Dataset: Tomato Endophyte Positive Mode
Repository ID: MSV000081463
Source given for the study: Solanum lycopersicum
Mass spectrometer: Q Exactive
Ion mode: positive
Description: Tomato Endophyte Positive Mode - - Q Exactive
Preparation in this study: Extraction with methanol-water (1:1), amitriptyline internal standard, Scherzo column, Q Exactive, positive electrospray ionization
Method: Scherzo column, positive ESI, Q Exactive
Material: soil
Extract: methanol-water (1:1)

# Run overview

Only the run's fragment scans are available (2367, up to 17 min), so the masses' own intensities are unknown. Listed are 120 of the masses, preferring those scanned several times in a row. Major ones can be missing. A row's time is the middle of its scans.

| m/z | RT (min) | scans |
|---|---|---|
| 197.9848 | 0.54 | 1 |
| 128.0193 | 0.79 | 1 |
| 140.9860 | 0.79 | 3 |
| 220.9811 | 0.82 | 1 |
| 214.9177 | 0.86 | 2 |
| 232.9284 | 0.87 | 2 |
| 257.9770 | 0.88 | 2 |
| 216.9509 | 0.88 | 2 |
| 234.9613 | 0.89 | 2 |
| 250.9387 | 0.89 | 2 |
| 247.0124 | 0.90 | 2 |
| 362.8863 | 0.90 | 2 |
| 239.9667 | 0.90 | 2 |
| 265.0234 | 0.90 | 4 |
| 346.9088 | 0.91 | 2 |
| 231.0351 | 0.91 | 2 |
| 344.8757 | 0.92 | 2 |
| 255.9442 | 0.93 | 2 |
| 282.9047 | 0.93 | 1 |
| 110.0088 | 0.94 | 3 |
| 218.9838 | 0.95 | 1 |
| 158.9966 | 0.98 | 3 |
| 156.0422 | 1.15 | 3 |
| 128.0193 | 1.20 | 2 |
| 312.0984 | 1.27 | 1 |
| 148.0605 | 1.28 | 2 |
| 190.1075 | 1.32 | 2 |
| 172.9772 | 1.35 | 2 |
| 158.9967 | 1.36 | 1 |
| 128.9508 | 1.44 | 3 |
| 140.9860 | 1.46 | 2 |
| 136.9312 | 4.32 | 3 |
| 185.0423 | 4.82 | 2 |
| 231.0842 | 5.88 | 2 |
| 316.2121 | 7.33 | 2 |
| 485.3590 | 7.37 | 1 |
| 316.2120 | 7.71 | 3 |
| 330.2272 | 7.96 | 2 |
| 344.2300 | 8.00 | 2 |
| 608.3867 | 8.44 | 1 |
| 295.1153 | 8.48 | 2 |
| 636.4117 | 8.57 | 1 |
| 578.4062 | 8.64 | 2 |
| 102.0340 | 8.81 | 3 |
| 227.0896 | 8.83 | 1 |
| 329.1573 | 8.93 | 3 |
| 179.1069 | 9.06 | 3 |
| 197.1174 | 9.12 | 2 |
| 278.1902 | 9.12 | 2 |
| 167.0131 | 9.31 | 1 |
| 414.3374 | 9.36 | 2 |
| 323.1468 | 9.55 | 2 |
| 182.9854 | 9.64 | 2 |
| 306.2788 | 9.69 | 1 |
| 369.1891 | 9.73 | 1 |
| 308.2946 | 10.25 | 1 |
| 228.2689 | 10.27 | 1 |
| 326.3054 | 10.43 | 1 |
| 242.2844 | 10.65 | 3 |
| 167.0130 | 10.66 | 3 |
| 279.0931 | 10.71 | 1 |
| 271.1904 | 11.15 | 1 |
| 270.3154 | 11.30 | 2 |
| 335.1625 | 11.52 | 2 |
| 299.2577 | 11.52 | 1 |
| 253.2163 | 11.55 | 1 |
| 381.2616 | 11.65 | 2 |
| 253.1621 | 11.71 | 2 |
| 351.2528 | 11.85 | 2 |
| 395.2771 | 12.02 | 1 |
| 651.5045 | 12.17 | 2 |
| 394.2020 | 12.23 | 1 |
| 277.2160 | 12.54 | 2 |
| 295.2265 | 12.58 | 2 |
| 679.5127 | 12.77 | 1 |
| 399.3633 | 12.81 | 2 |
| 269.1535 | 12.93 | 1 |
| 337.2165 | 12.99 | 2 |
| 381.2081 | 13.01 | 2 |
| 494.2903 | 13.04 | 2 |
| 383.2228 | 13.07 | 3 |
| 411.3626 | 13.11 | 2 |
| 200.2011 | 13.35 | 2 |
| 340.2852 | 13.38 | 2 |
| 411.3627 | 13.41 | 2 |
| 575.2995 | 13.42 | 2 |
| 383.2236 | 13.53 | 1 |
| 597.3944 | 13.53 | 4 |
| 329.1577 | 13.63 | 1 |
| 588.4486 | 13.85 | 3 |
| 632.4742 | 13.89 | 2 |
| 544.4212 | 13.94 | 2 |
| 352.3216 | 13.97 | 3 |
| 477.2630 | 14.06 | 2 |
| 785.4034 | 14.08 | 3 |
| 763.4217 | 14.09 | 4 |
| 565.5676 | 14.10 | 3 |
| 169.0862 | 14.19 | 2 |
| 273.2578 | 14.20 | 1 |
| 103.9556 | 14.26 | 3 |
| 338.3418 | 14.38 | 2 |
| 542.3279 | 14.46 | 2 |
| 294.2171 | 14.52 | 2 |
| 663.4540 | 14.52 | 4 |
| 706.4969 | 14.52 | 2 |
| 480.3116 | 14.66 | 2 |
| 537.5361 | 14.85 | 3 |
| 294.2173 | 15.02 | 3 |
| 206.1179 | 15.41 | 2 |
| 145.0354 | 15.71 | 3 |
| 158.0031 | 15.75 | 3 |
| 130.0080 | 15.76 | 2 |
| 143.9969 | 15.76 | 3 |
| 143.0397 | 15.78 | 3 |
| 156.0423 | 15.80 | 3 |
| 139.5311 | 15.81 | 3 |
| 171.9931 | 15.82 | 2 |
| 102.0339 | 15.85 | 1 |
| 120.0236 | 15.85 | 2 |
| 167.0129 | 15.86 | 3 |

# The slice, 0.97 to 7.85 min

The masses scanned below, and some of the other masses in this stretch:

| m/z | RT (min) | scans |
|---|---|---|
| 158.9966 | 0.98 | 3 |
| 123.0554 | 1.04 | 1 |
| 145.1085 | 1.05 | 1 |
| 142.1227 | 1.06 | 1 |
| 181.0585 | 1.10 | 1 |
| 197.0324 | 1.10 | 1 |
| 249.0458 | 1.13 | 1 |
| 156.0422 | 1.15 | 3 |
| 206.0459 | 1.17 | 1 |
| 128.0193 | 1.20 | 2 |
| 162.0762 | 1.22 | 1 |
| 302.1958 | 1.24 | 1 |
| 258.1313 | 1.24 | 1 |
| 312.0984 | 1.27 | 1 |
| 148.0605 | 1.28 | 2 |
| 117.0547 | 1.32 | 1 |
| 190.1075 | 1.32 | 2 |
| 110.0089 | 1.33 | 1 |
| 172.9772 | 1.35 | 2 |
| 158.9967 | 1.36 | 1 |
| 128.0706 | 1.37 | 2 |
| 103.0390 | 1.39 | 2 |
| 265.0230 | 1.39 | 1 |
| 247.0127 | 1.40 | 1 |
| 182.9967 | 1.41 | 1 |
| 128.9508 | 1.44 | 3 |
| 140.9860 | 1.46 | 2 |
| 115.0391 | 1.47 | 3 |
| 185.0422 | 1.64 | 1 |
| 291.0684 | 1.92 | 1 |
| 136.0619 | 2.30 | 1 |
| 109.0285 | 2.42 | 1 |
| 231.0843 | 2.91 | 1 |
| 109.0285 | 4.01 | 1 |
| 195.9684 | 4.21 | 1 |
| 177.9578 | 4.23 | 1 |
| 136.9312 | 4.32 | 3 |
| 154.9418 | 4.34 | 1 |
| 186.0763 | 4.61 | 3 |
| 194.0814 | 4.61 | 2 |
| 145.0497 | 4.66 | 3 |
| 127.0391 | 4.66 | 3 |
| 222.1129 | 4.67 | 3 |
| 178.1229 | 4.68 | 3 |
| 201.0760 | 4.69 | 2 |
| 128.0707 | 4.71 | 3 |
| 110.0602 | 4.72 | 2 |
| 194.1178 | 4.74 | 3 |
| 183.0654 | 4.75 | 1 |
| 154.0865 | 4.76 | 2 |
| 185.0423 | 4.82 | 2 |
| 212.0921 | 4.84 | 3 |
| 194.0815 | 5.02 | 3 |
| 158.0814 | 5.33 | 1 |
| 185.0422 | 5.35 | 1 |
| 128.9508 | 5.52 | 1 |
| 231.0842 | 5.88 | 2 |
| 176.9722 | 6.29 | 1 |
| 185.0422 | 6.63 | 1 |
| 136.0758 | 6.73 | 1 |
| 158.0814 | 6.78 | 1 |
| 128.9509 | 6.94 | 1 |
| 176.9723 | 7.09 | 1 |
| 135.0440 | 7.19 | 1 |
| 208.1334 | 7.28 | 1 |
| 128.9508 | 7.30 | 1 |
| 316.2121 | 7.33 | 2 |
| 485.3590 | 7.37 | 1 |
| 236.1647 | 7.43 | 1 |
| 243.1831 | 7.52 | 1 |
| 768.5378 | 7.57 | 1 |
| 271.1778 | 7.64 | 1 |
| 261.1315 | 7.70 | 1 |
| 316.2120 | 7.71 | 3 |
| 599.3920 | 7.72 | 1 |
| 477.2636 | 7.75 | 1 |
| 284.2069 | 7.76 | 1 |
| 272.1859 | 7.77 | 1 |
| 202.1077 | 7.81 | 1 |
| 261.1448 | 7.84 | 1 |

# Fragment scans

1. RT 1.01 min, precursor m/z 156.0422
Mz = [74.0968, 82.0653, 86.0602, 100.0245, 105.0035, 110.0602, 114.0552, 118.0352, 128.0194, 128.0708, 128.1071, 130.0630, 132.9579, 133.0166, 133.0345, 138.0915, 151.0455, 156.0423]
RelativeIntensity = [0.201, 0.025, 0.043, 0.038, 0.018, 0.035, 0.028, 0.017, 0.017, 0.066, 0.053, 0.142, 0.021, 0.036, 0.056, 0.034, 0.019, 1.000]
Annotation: Best ion formula, uncertain: C5H11KNO2+. This ion alone may not settle the call.

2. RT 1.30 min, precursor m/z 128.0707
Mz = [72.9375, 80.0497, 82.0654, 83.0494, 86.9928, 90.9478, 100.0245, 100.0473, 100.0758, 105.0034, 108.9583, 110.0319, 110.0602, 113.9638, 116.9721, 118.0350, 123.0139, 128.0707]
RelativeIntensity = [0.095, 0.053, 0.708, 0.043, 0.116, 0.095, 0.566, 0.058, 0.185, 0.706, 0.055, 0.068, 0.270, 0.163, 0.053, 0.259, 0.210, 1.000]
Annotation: The ion is C6H10NO2+.

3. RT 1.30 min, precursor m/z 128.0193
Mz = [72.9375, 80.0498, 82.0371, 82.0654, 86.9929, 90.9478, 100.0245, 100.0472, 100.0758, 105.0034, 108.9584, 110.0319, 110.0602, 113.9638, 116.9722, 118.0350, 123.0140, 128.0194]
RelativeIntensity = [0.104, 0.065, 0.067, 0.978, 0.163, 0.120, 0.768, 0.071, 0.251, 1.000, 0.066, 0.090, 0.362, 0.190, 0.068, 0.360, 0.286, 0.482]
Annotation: Likely magnesium adduct ion: MgC3H6NO3+. Confidence 0.67.

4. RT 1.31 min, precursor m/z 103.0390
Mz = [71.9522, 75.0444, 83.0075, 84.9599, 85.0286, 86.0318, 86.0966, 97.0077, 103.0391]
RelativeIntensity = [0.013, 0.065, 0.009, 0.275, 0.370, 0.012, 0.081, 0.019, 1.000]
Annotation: Losses from the precursor: H2O to 85.0286, CO to 75.0444. Low-mass fragments fit 85.0286 C4H5O2+, 75.0444 C3H7O2+.

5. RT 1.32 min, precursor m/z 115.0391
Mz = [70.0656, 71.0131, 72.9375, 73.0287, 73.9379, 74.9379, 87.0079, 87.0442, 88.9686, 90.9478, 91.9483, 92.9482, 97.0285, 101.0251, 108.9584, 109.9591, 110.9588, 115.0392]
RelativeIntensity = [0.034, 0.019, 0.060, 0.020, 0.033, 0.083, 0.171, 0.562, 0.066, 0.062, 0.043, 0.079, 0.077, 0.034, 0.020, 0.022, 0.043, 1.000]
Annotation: Peaks explained: 87.0442 C4H7O2+, 87.0079 C3H3O3+. C5H7O3+; most likely C5H6O3 as [M+H]+. No structure assigned. Confidence 0.86.
Ranked candidates for C5H6O3 [M+H]+: 4-hydroxy-2,3-dihydropyran-6-one, O=C1C=C(O)CCO1 (0.12); 2,3-dihydro-1,4-dioxepin-5-one, O=C1C=COCCO1 (0.06); CC1=C(O)C(=O)CO1 (0.05); not listed (0.77)

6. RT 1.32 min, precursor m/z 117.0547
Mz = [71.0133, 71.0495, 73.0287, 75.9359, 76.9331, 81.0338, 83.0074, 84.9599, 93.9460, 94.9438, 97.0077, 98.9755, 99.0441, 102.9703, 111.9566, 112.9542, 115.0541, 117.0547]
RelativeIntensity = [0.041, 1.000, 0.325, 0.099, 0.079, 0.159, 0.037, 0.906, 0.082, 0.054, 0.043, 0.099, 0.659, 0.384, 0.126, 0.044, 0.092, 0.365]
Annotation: The ion is C5H9O3+. This scan alone may not settle the call. Confidence 0.91.

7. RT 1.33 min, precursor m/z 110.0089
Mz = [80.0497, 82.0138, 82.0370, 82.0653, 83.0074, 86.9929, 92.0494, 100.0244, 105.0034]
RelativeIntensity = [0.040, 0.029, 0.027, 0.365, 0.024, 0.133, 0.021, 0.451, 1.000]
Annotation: Likely magnesium adduct ion: MgC3H4NO2+. Confidence 0.96.

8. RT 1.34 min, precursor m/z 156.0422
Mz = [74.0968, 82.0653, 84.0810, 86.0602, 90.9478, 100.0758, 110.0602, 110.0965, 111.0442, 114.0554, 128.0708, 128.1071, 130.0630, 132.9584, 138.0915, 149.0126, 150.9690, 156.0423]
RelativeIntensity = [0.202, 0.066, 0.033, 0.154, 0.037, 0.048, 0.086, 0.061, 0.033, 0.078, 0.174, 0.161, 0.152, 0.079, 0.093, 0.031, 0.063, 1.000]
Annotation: Best ion formula, uncertain: C5H11KNO2+. This ion alone may not settle the call.

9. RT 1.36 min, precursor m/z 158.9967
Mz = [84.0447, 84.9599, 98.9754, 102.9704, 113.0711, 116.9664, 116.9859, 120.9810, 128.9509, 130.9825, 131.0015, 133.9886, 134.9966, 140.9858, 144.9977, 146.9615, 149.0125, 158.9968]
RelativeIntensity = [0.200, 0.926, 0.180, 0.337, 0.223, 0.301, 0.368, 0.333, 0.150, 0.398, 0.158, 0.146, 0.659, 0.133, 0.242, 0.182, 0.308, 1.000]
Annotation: Likely calcium adduct ion: CaC4H7O4+. Confidence 0.70.

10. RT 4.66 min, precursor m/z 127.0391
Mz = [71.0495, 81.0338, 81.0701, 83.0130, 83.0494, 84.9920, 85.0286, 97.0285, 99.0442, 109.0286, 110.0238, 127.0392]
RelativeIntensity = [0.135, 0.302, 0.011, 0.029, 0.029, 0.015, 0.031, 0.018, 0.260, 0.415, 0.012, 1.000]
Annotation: The ion is C6H7O3+. Confidence 1.00.

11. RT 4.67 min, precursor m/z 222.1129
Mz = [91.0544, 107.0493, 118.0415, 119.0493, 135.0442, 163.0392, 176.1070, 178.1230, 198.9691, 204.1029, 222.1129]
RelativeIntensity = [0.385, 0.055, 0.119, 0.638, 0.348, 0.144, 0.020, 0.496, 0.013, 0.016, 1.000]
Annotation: The ion is C12H16NO3+. Confidence 1.00.

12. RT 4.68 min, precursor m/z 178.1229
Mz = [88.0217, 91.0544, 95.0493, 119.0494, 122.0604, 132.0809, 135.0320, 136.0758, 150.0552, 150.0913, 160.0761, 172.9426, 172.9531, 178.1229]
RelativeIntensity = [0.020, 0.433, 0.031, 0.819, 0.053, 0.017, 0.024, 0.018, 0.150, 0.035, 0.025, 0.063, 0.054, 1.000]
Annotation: The ion is C11H16NO+. Confidence 1.00.

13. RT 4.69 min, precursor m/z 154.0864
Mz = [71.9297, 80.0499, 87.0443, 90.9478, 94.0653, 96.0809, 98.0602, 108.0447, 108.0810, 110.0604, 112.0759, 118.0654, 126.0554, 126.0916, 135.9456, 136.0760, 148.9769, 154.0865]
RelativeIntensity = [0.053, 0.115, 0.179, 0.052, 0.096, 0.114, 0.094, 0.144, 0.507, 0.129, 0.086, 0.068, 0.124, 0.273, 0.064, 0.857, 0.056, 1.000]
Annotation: The ion is C8H12NO2+. Confidence 1.00.

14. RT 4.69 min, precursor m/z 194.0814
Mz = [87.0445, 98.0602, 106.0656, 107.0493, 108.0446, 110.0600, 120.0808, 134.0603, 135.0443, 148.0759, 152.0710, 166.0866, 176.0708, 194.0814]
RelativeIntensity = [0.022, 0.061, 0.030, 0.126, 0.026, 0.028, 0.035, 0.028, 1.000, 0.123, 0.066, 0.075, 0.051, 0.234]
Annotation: The ion is C10H12NO3+. Confidence 0.99.

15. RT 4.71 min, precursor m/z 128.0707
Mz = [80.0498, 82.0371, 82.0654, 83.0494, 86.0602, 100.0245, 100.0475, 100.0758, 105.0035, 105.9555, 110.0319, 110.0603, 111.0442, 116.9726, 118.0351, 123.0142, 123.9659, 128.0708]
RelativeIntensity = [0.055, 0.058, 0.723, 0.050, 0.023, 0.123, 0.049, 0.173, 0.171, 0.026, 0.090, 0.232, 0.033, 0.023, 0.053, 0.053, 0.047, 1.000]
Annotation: Fragments: 110.0603 C6H8NO+, 100.0758 C5H10NO+, 82.0654 C5H8N+. The ion is C6H10NO2+. Confidence 0.97.

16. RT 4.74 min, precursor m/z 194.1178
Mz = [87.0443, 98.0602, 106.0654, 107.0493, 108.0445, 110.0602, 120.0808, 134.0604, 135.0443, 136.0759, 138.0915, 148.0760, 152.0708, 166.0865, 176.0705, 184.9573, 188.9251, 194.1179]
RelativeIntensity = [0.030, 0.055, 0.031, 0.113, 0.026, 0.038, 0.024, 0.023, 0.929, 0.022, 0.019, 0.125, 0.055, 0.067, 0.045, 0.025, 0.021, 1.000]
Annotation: The ion is C11H16NO2+. Confidence 1.00.
Ranked candidates: isoproterenol, CC(C)NCC(O)c1ccc(O)c(O)c1 as [M+H-H2O]+ (0.14); 2-phenyl-2-(propan-2-ylamino)acetic acid, CC(C)NC(C(=O)O)c1ccccc1 as [M+H]+ (0.06); (4-carboxyphenyl)methyl-trimethylazanium, C[N+](C)(C)Cc1ccc(C(=O)O)cc1 as [M]+ (0.05); 2-phenyl-2-(propylamino)acetic acid, CCCNC(C(=O)O)c1ccccc1 as [M+H]+ (0.04); not listed (0.71)

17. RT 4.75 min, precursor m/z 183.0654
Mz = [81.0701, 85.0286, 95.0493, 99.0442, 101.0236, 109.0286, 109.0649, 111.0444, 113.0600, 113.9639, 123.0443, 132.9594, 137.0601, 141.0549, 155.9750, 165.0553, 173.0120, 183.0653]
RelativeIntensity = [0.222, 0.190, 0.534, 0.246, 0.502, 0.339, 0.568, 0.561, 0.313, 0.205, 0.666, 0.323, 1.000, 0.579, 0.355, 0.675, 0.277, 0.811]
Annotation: The ion is C9H11O4+. Confidence 1.00.

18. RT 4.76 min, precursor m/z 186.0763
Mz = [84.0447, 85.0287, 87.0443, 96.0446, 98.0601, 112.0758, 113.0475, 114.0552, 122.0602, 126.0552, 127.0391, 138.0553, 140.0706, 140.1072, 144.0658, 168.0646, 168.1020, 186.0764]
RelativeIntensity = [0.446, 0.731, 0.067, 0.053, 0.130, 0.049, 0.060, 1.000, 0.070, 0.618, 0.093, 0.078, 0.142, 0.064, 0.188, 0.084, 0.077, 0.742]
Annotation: Assigned product ions: 144.0658 C6H10NO3+, 140.0706 C7H10NO2+, 126.0552 C6H8NO2+, 114.0552 C5H8NO2+, 85.0287 C4H5O2+, 84.0447 C4H6NO+. The ion is C8H12NO4+. Confidence 1.00.

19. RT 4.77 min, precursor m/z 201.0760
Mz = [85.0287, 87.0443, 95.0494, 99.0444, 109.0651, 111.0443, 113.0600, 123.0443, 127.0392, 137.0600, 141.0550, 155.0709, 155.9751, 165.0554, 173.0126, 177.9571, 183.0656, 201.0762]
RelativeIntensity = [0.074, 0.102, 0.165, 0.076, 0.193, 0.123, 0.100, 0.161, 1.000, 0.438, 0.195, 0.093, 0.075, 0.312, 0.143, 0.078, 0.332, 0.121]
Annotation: The ion is C9H13O5+. Confidence 0.99.

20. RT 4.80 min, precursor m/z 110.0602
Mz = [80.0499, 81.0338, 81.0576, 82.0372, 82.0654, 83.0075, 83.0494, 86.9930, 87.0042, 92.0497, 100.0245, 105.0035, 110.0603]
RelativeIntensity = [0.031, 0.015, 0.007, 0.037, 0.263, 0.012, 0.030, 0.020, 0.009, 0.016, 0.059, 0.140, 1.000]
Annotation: The ion is C6H8NO+. Confidence 0.99.

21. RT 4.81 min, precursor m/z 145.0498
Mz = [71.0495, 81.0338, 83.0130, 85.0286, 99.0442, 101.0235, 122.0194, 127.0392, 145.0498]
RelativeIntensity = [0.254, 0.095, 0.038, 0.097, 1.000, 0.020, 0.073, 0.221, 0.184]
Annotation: Assigned ions: 127.0392 C6H7O3+, 99.0442 C5H7O2+, 71.0495 C4H7O+. The ion is C6H9O4+. Confidence 1.00.

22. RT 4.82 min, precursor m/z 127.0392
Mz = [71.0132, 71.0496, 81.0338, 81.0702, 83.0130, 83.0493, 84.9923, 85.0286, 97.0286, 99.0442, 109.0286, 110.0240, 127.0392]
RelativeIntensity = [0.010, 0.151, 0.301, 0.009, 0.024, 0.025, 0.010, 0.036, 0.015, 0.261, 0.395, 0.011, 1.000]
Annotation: The ion is C6H7O3+. Confidence 1.00.

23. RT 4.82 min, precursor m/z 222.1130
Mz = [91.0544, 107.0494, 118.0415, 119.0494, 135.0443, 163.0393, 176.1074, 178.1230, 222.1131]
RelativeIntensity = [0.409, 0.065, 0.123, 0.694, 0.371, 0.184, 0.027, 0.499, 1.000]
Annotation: The ion is C12H16NO3+. Confidence 1.00.

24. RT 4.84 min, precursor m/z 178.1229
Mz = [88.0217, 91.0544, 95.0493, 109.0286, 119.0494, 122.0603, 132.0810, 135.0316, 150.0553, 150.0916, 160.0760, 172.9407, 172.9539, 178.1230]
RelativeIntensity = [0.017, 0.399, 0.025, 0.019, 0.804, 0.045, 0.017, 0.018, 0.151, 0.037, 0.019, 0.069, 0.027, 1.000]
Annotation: The ion is C11H16NO+. Confidence 1.00.

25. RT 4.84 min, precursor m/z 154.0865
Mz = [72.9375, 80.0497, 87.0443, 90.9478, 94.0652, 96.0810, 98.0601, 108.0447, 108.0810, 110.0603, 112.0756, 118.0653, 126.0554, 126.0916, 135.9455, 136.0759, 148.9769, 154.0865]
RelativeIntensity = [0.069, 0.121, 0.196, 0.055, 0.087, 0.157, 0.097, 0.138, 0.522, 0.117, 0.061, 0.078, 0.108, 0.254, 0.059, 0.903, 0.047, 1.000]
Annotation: The ion is C8H12NO2+. Confidence 1.00.

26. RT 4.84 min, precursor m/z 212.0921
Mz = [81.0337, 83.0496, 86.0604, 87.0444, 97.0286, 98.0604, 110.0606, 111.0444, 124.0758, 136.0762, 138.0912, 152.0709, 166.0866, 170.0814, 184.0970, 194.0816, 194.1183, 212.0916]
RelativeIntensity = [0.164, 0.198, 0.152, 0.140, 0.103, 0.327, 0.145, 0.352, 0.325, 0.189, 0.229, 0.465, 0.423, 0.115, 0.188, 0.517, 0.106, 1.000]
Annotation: Assigned product ions: 194.0816 C10H12NO3+, 166.0866 C9H12NO2+, 152.0709 C8H10NO2+, 111.0444 C6H7O2+. The ion is C10H14NO4+. Confidence 0.99.

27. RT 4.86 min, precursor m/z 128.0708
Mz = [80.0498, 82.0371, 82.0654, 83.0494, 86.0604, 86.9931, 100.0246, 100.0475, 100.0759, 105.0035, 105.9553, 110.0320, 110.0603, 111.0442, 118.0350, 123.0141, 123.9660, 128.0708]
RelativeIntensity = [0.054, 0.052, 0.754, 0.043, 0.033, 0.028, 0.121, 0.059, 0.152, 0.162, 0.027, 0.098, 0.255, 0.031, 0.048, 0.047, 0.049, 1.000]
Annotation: The ion is C6H10NO2+. Confidence 0.97.

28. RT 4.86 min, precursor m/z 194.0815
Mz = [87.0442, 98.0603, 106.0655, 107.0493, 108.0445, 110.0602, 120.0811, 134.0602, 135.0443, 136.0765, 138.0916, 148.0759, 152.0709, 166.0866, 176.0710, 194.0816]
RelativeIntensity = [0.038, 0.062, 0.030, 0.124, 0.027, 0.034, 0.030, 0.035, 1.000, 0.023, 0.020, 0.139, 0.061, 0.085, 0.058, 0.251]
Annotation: Assigned product ions: 148.0759 C9H10NO+, 135.0443 C8H7O2+, 107.0493 C7H7O+. The ion is C10H12NO3+. Confidence 0.99.

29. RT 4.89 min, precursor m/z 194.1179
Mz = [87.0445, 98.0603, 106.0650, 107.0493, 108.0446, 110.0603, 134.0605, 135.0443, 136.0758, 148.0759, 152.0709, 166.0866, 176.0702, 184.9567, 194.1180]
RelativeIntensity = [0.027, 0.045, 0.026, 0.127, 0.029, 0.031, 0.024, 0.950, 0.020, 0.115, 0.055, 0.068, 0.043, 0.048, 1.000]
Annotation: The ion is C11H16NO2+. Confidence 1.00.
Ranked candidates: isoproterenol, CC(C)NCC(O)c1ccc(O)c(O)c1 as [M+H-H2O]+ (0.14); 2-phenyl-2-(propan-2-ylamino)acetic acid, CC(C)NC(C(=O)O)c1ccccc1 as [M+H]+ (0.06); (4-carboxyphenyl)methyl-trimethylazanium, C[N+](C)(C)Cc1ccc(C(=O)O)cc1 as [M]+ (0.05); 2-phenyl-2-(propylamino)acetic acid, CCCNC(C(=O)O)c1ccccc1 as [M+H]+ (0.04); not listed (0.71)

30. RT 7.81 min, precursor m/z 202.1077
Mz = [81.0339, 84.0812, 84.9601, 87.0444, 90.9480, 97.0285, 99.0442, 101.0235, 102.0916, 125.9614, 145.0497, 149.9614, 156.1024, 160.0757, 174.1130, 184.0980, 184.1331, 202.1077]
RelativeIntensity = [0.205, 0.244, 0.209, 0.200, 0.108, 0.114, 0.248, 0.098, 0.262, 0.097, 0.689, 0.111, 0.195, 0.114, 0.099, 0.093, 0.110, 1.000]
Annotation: C9H16NO4+; most likely C9H15NO4 as [M+H]+. No structure assigned. Confidence 0.77.

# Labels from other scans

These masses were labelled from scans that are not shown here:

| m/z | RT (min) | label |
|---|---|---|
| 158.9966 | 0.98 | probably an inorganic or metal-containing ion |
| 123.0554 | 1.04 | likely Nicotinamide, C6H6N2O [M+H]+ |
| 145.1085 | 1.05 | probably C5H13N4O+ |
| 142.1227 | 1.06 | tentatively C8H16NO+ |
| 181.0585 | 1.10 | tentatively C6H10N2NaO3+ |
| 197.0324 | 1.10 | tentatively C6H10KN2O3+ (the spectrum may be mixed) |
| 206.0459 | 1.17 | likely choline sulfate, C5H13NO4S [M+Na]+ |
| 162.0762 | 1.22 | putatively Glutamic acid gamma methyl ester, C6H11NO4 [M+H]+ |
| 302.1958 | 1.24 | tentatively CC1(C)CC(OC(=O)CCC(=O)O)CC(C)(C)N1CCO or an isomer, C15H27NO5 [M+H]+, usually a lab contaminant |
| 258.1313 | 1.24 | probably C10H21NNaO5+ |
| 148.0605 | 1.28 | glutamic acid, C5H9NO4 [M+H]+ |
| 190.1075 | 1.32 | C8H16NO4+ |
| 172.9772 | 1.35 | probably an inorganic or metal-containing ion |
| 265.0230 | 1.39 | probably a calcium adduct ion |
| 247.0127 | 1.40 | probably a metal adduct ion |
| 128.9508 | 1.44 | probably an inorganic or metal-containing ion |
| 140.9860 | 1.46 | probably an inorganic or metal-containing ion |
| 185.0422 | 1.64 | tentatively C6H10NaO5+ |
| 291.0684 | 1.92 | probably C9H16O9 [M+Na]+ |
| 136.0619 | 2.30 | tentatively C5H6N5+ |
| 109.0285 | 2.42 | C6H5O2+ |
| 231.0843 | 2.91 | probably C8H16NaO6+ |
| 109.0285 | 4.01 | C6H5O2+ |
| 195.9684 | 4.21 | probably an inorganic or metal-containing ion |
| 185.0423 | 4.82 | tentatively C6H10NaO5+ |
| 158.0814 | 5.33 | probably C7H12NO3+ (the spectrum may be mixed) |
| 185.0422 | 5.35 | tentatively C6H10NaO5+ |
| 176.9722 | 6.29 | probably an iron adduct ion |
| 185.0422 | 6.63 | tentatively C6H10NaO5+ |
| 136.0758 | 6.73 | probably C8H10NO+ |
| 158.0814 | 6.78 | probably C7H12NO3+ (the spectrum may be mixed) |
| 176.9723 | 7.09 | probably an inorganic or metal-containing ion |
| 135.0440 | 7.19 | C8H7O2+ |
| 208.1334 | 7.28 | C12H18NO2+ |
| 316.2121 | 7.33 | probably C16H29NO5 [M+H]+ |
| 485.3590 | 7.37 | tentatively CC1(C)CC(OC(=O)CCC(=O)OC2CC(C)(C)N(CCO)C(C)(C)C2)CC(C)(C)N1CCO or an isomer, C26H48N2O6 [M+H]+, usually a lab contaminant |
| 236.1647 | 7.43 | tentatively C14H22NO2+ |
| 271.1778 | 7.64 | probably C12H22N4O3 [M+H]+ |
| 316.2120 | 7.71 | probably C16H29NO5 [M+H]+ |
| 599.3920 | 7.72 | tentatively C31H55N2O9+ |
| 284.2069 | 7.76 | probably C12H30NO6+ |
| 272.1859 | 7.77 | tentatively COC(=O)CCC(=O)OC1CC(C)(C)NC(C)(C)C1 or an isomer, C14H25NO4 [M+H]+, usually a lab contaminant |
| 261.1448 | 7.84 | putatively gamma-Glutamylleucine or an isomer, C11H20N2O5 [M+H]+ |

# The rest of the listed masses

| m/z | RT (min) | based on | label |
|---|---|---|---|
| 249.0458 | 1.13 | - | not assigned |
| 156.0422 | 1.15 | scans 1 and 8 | tentatively C5H11KNO2+ |
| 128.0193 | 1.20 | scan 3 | probably a magnesium adduct ion |
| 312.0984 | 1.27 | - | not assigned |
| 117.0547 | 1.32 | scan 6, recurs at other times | probably C5H9O3+ (perhaps background, or a peak's tail) |
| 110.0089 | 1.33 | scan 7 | probably a magnesium adduct ion |
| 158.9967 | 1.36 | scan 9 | probably a calcium adduct ion |
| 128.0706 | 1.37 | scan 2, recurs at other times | probably C6H10NO2+ (perhaps background, or a peak's tail) |
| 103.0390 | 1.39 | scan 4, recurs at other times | not assigned (perhaps background, or a peak's tail) |
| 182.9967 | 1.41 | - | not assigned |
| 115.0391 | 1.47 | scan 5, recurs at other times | probably C5H6O3 [M+H]+ (perhaps background, or a peak's tail) |
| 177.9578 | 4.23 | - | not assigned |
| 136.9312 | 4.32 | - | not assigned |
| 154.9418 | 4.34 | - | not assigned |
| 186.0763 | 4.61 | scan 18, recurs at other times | C8H12NO4+ (perhaps background, or a peak's tail) |
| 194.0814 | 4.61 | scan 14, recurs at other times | C10H12NO3+ (perhaps background, or a peak's tail) |
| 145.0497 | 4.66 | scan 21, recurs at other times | C6H9O4+ (perhaps background, or a peak's tail) |
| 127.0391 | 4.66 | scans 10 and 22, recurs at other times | C6H7O3+ (perhaps background, or a peak's tail) |
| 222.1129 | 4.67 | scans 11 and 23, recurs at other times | C12H16NO3+ (perhaps background, or a peak's tail) |
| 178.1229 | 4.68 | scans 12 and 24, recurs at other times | C11H16NO+ (perhaps background, or a peak's tail) |
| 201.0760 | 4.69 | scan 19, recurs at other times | C9H13O5+ (perhaps background, or a peak's tail) |
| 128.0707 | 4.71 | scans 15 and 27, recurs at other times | C6H10NO2+ (perhaps background, or a peak's tail) |
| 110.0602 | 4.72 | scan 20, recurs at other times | C6H8NO+ (perhaps background, or a peak's tail) |
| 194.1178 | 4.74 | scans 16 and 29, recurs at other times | C11H16NO2+ (perhaps background, or a peak's tail) |
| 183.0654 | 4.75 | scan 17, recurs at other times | C9H11O4+ (perhaps background, or a peak's tail) |
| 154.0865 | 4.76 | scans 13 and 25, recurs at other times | C8H12NO2+ (perhaps background, or a peak's tail) |
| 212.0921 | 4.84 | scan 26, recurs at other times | C10H14NO4+ (perhaps background, or a peak's tail) |
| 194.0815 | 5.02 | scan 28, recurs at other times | C10H12NO3+ (perhaps background, or a peak's tail) |
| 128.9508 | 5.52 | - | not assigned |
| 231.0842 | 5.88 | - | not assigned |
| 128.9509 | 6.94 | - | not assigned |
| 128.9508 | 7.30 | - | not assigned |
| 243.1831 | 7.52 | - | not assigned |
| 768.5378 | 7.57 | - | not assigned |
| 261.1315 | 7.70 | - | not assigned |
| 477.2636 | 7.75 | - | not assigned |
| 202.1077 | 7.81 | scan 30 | probably C9H15NO4 [M+H]+ |